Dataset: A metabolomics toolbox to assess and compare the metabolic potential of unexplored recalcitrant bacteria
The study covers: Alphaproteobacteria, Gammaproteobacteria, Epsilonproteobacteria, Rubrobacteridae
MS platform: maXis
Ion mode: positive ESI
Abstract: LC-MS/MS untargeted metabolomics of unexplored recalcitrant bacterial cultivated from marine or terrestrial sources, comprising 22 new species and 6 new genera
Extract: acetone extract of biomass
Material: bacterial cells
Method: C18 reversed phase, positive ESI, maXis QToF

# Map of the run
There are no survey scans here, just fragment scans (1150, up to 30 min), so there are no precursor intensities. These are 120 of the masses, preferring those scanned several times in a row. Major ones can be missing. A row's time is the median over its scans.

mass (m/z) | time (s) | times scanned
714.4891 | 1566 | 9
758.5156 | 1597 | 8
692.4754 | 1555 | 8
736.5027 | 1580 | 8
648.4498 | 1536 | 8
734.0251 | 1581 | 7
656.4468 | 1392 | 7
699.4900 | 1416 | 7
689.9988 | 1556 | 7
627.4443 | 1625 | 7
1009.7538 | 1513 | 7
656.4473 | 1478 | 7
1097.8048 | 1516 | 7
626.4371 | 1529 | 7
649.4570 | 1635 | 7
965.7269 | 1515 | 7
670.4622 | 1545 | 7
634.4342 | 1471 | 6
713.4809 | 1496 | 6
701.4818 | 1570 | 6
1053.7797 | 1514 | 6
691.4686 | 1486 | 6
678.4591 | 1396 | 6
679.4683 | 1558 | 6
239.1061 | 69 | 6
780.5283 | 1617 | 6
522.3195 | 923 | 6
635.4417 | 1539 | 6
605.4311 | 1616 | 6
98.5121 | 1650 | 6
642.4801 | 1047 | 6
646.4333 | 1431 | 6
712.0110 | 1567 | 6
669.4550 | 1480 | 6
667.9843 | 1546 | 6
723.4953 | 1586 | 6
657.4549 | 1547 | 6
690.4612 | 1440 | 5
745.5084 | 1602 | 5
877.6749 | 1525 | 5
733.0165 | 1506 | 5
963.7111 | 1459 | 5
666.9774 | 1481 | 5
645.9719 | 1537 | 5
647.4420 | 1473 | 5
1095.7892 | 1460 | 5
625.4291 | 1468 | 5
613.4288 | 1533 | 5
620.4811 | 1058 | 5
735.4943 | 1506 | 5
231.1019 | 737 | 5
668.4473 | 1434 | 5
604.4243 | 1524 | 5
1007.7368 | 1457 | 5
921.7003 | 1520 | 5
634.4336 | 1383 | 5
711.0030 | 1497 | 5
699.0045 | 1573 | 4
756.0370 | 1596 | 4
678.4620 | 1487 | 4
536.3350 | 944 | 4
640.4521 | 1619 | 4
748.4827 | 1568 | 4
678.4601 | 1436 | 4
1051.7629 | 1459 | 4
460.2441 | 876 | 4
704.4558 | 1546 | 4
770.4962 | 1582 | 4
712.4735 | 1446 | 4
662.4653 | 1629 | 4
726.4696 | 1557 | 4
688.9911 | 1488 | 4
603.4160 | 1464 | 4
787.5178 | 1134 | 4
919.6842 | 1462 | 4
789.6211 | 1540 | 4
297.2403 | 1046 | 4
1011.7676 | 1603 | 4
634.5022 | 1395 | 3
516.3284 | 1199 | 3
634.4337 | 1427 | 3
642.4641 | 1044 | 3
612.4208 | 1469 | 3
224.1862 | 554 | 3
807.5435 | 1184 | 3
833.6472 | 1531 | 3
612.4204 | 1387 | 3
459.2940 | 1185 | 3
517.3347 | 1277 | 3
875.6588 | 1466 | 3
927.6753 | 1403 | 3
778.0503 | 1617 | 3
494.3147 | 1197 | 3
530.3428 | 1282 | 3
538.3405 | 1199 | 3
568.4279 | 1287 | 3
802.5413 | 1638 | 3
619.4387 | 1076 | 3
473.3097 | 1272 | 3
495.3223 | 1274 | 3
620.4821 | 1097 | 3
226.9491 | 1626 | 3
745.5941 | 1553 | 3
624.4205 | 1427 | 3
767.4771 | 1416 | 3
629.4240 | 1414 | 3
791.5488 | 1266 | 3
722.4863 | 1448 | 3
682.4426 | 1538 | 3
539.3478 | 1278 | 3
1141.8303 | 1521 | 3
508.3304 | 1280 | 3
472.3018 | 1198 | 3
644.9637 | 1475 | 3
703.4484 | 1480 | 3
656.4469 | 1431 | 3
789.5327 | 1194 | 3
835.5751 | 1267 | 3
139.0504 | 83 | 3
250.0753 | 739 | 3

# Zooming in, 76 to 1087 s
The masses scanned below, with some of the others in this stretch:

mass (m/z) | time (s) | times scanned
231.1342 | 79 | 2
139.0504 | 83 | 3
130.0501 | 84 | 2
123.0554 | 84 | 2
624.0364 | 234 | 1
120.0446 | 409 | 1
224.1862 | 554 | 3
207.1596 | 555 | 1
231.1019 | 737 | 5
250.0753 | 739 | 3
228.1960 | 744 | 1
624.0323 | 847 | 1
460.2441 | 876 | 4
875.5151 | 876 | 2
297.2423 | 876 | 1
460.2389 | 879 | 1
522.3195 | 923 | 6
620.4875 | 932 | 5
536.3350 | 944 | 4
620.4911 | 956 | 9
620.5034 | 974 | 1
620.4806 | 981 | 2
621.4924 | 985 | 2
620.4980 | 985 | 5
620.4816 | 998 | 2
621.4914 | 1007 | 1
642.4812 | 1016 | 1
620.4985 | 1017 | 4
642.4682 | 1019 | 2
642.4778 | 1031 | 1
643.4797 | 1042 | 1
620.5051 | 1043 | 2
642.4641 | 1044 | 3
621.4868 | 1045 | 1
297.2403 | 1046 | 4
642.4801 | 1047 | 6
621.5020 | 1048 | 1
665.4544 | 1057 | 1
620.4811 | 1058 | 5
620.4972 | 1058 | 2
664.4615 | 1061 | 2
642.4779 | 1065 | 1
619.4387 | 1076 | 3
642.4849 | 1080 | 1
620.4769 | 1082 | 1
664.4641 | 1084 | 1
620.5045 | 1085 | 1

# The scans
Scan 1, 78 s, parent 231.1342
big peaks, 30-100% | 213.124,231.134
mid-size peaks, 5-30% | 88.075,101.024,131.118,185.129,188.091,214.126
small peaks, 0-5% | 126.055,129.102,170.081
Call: Likely 4-[4-(2-hydroxyethyl)piperazin-1-yl]-4-oxobutanoic acid, O=C(O)CCC(=O)N1CCN(CCO)CC1 (C10H18N2O4, [M+H]+).
Possible structures for C10H18N2O4 [M+H]+ (probability): 75% 4-[4-(2-hydroxyethyl)piperazin-1-yl]-4-oxobutanoic acid, O=C(O)CCC(=O)N1CCN(CCO)CC1; 25% other
Peak formulas, by exact mass: m/z 88.075 C4H10NO+ (C6H9NO3 lost); m/z 101.024 C4H5O3+ from *C(=O)CCC(=O)O; m/z 126.055 C6H8NO2+ (C4H11NO2 lost); m/z 129.102 C6H13N2O+ from *N1CCN(CCO)CC1; m/z 131.118 C6H15N2O+ from *N1CCN(CCO)CC1; m/z 170.081 C8H12NO3+ (C2H7NO lost); m/z 185.129 C9H17N2O2+ (CH2O2 lost); m/z 188.091 C8H14NO4+ (C2H5N lost); m/z 213.124 C10H17N2O3+ (H2O lost); m/z 231.134 precursor

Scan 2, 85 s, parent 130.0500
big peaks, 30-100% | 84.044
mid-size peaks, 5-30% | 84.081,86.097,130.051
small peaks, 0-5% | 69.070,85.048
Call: Likely formula C5H7NO3 ([M+H]+, ion C5H8NO3+). Class: Carboxylic acids and derivatives.
Possible structures (probability): 22% Pyroglutamic acid, O=C1CCC(C(=O)O)N1 as [M+H]+; 8% 4-hydroxy-2,3-dihydro-1H-pyrrole-2-carboxylic acid, O=C(O)C1CC(O)=CN1 as [M+H]+; 4% glutamic acid, NC(CCC(=O)O)C(=O)O as [M+H-H2O]+; 4% 3,4-dihydro-2H-1,4-oxazine-3-carboxylic acid, O=C(O)C1COC=CN1 as [M+H]+; 62% other
Peak formulas, by exact mass: m/z 84.044 C4H6NO+ (CH2O2 lost); m/z 130.051 precursor

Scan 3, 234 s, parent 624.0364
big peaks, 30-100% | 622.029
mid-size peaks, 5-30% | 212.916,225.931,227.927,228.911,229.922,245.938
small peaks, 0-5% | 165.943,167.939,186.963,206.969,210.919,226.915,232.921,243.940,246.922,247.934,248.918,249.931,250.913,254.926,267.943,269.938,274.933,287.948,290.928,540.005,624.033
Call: Likely inorganic or metal-containing ion.

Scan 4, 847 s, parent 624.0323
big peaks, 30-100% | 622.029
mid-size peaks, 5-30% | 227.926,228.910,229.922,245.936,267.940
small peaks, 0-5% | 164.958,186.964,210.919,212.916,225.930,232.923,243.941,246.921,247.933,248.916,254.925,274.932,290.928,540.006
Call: Likely inorganic or metal-containing ion.

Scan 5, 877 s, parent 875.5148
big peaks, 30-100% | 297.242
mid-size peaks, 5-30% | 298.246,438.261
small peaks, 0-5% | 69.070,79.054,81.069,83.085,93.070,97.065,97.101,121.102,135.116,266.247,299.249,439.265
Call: Ion formula probably C40H81N2O14P2+.
Peak formulas, by exact mass: m/z 297.242 C18H33O3+

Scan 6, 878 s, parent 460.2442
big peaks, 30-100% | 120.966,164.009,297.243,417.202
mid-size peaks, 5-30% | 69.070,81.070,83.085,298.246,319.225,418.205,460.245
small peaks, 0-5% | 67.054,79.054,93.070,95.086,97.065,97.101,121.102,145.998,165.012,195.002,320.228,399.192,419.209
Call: Lipid LPE 15:1 (C20H40NO7P, [M+Na]+); chains and positions are not fixed.
Peak formulas, by exact mass: m/z 67.054 C5H7+; m/z 69.070 C5H9+; m/z 81.070 C6H9+; m/z 83.085 C6H11+; m/z 93.070 C7H9+; m/z 145.998 C2H6NNaO3P+; m/z 164.009 C2H8NNaO4P+; m/z 297.243 C18H33O3+ (C2H7NNaO4P lost); m/z 319.225 C18H32NaO3+ (C2H8NO4P lost); m/z 417.202 C18H35NaO7P+ (C2H5N lost); m/z 460.245 precursor

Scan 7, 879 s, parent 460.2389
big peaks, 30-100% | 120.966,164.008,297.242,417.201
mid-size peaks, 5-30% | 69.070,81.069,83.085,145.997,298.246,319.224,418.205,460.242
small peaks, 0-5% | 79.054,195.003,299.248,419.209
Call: By mass alone: 83.085 C6H11+, 81.069 C6H9+, 69.070 C5H9+. No confident formula. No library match.

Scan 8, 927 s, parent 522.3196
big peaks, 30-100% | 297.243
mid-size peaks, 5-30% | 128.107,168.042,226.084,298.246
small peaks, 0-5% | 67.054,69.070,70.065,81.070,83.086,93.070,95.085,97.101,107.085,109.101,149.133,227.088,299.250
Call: [M+H]+ of C25H48NO8P; probably CCCCCC=CCCCCCCCC(=O)OCC(O)COP(=O)(O)OCCNC(=O)CCCC or a near isomer.
Peak formulas, by exact mass: m/z 70.065 C4H8N+; m/z 128.107 C7H14NO+; m/z 168.042 C4H11NO4P+; m/z 226.084 C7H17NO5P+; m/z 297.243 C18H33O3+

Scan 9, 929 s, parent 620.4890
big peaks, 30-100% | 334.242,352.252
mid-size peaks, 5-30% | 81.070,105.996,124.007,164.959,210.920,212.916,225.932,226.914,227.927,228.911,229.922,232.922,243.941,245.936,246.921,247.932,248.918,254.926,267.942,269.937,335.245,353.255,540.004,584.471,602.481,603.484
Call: Ion formula probably C34H70NO6S+.
Possible structures for C34H69NO6S [M+H]+ (probability): 47% Sulfobacin A, CC(C)CCCCCCCCCCCC(O)CC(=O)NC(CS(=O)(=O)O)C(O)CCCCCCCCCCCC(C)C; 53% other
Peak formulas, by exact mass: m/z 81.070 C6H9+; m/z 105.996 C2H4NO2S+; m/z 124.007 C2H6NO3S+; m/z 334.242 C17H36NO3S+; m/z 352.252 C17H38NO4S+; m/z 584.471 C34H66NO4S+ (2 H2O lost); m/z 602.481 C34H68NO5S+ (H2O lost)

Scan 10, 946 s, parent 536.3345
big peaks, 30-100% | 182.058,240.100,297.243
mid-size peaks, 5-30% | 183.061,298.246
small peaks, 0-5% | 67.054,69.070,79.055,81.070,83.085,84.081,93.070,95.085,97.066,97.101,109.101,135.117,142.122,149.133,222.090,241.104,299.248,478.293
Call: Ion formula probably C26H51NO8P+.
Possible structures for C26H50NO8P [M+H]+ (probability): 36% CCCCCC=CCCCCCCCC(=O)OCC(O)COP(=O)(O)OCCNC(=O)CCCCC; 3% CCCCCC(=O)NCCOP(=O)(O)OCC(COC=CCCCCCCCCC(C)C)OC(C)=O; 61% other
Peak formulas, by exact mass: m/z 84.081 C5H10N+; m/z 182.058 C5H13NO4P+; m/z 240.100 C8H19NO5P+; m/z 297.243 C18H33O3+

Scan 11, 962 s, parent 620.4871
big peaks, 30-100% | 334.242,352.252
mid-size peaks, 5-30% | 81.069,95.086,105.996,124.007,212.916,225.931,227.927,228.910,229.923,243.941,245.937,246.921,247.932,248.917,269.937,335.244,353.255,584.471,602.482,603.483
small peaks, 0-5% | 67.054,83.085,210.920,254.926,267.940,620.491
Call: By mass alone: 95.086 C7H11+, 81.069 C6H9+. No confident formula. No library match.

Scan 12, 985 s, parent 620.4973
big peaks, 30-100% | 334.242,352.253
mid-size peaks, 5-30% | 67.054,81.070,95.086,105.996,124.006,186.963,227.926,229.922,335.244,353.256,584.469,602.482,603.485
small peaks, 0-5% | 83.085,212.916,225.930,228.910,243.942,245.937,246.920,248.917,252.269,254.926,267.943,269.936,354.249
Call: By mass alone: 95.086 C7H11+, 81.070 C6H9+, 67.054 C5H7+. No confident formula. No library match.

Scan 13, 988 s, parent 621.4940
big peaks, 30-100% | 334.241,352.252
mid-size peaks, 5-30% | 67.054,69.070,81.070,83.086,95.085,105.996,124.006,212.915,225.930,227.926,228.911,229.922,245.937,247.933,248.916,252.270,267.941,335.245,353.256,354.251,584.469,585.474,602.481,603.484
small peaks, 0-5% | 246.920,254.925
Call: By mass alone: 95.085 C7H11+, 83.086 C6H11+, 81.070 C6H9+, 69.070 C5H9+, 67.054 C5H7+. No confident formula. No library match.

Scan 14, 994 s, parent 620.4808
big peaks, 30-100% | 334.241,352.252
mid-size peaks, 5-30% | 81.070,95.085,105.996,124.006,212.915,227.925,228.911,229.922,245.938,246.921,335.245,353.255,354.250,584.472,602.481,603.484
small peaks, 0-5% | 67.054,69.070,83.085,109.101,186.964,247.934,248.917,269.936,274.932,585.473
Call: By mass alone: 95.085 C7H11+, 81.070 C6H9+. No confident formula. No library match.

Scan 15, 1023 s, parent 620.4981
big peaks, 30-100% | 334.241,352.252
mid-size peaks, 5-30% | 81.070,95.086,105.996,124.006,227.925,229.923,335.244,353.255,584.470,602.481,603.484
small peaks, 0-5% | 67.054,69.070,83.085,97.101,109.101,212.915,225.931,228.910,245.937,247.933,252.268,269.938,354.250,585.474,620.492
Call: By mass alone: 95.086 C7H11+, 81.070 C6H9+. No confident formula. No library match.

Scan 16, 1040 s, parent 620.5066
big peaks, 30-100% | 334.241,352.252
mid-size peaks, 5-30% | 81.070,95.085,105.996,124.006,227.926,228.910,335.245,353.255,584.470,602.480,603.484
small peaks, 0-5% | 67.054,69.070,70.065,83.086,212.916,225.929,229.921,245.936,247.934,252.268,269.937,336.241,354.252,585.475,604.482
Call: By mass alone: 95.085 C7H11+, 81.070 C6H9+. No confident formula. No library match.

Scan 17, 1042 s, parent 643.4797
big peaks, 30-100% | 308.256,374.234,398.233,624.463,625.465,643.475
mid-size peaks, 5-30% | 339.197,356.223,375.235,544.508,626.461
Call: Formula candidates: C37H63N4O5+ 0.30. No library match.

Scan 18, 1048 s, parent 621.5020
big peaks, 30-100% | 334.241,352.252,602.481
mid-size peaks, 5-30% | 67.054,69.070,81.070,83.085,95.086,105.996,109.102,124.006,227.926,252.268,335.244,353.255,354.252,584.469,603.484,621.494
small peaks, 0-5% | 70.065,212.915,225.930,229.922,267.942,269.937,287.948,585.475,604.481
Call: By mass alone: 109.102 C8H13+, 95.086 C7H11+, 83.085 C6H11+, 81.070 C6H9+, 69.070 C5H9+, 67.054 C5H7+. No confident formula. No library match.

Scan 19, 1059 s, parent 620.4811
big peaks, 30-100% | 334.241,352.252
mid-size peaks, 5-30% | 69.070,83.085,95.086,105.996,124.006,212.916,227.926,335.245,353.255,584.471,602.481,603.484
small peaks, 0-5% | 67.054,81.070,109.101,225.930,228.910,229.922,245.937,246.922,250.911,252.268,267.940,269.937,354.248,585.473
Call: By mass alone: 95.086 C7H11+, 83.085 C6H11+, 69.070 C5H9+. No confident formula. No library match.

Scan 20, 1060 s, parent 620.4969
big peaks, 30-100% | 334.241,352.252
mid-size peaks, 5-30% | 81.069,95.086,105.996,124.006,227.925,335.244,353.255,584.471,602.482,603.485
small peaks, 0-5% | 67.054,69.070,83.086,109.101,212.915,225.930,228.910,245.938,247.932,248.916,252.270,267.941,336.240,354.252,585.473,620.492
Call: Ion formula probably C34H70NO6S+. This scan alone may not settle the call.
Possible structures for C34H69NO6S [M+H]+ (probability): 16% Sulfobacin A, CC(C)CCCCCCCCCCCC(O)CC(=O)NC(CS(=O)(=O)O)C(O)CCCCCCCCCCCC(C)C; 8% CCCCCCCCCCCCCCCC(O)C(=O)NC(CS(=O)(=O)O)C(O)CCCCCCCCCCCCCC; 76% other
Peak formulas, by exact mass: m/z 67.054 C5H7+; m/z 81.069 C6H9+; m/z 83.086 C6H11+; m/z 95.086 C7H11+; m/z 105.996 C2H4NO2S+; m/z 109.101 C8H13+; m/z 124.006 C2H6NO3S+; m/z 334.241 C17H36NO3S+; m/z 352.252 C17H38NO4S+; m/z 584.471 C34H66NO4S+ (2 H2O lost); m/z 602.482 C34H68NO5S+ (H2O lost); m/z 620.492 precursor

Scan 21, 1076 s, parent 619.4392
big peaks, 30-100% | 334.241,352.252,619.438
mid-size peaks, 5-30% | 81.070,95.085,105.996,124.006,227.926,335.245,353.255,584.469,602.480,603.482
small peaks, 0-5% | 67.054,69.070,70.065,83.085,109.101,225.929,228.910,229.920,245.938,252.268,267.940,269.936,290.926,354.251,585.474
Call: By mass alone: 95.085 C7H11+, 81.070 C6H9+. No confident formula. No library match.

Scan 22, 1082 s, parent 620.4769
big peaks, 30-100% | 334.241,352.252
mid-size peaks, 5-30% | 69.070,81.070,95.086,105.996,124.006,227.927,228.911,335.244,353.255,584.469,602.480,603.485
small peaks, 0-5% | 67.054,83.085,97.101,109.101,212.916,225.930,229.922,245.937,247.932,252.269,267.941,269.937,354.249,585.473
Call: By mass alone: 95.086 C7H11+, 81.070 C6H9+, 69.070 C5H9+. No confident formula. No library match.

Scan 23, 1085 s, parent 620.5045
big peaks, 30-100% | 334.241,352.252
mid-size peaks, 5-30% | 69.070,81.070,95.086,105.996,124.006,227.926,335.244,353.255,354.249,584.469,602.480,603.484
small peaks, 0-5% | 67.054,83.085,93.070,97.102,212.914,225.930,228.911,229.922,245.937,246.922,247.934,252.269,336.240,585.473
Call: By mass alone: 95.086 C7H11+, 81.070 C6H9+, 69.070 C5H9+. No confident formula. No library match.

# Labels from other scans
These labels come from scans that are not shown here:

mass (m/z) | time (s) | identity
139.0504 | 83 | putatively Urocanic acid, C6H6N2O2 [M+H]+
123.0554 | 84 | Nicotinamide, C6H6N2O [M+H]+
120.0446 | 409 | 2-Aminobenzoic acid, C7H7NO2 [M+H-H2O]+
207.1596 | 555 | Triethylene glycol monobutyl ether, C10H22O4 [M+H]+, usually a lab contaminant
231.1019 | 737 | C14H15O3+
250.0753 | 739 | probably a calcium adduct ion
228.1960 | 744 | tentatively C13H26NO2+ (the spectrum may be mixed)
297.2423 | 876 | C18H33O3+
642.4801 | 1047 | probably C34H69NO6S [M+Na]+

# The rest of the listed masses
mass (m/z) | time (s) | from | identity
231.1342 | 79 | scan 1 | likely 4-[4-(2-hydroxyethyl)piperazin-1-yl]-4-oxobutanoic acid, C10H18N2O4 [M+H]+
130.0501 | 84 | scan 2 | probably C5H7NO3 [M+H]+
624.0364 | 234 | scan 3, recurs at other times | probably an inorganic or metal-containing ion (perhaps background, or a peak's tail)
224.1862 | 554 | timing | probably [M+NH4]+ of the molecule that gives 207.1596 (Triethylene glycol monobutyl ether), usually a lab contaminant
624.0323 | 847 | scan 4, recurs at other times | probably an inorganic or metal-containing ion (perhaps background, or a peak's tail)
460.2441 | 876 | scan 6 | LPE 15:1, C20H40NO7P [M+Na]+
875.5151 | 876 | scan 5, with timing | probably [2M+H]+ of the molecule that gives 460.2441 (LPE 15:1)
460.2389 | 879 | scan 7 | no label
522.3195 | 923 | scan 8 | likely CCCCCC=CCCCCCCCC(=O)OCC(O)COP(=O)(O)OCCNC(=O)CCCC or an isomer, C25H48NO8P [M+H]+
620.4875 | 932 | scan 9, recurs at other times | tentatively C34H70NO6S+ (perhaps background, or a peak's tail)
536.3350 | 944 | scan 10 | tentatively C26H51NO8P+
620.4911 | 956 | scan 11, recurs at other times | no label (perhaps background, or a peak's tail)
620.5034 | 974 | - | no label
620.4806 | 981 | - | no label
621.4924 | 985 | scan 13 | no label
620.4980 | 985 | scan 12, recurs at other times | no label (perhaps background, or a peak's tail)
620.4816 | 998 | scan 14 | no label
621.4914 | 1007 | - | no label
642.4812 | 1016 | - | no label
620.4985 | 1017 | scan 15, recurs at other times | no label (perhaps background, or a peak's tail)
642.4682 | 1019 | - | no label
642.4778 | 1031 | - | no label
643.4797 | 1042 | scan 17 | no label
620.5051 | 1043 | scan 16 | no label
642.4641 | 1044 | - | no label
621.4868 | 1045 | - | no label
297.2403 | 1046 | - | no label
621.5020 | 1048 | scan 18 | no label
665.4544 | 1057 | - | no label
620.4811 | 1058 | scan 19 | no label
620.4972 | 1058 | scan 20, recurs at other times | tentatively C34H70NO6S+ (perhaps background, or a peak's tail)
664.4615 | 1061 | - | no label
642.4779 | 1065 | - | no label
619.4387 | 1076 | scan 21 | no label
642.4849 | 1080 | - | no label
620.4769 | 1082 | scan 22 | no label
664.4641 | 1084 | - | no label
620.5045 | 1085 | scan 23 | no label

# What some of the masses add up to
- At 555 s, 2 masses probably come from one molecule, Triethylene glycol monobutyl ether (C10H22O4), usually a lab contaminant: 207.1596 [M+H]+ and 224.1862 [M+NH4]+.
- At 876 s, 2 masses probably come from one molecule, LPE 15:1 (C20H40NO7P): 460.2441 [M+Na]+ and 875.5151 [2M+H]+.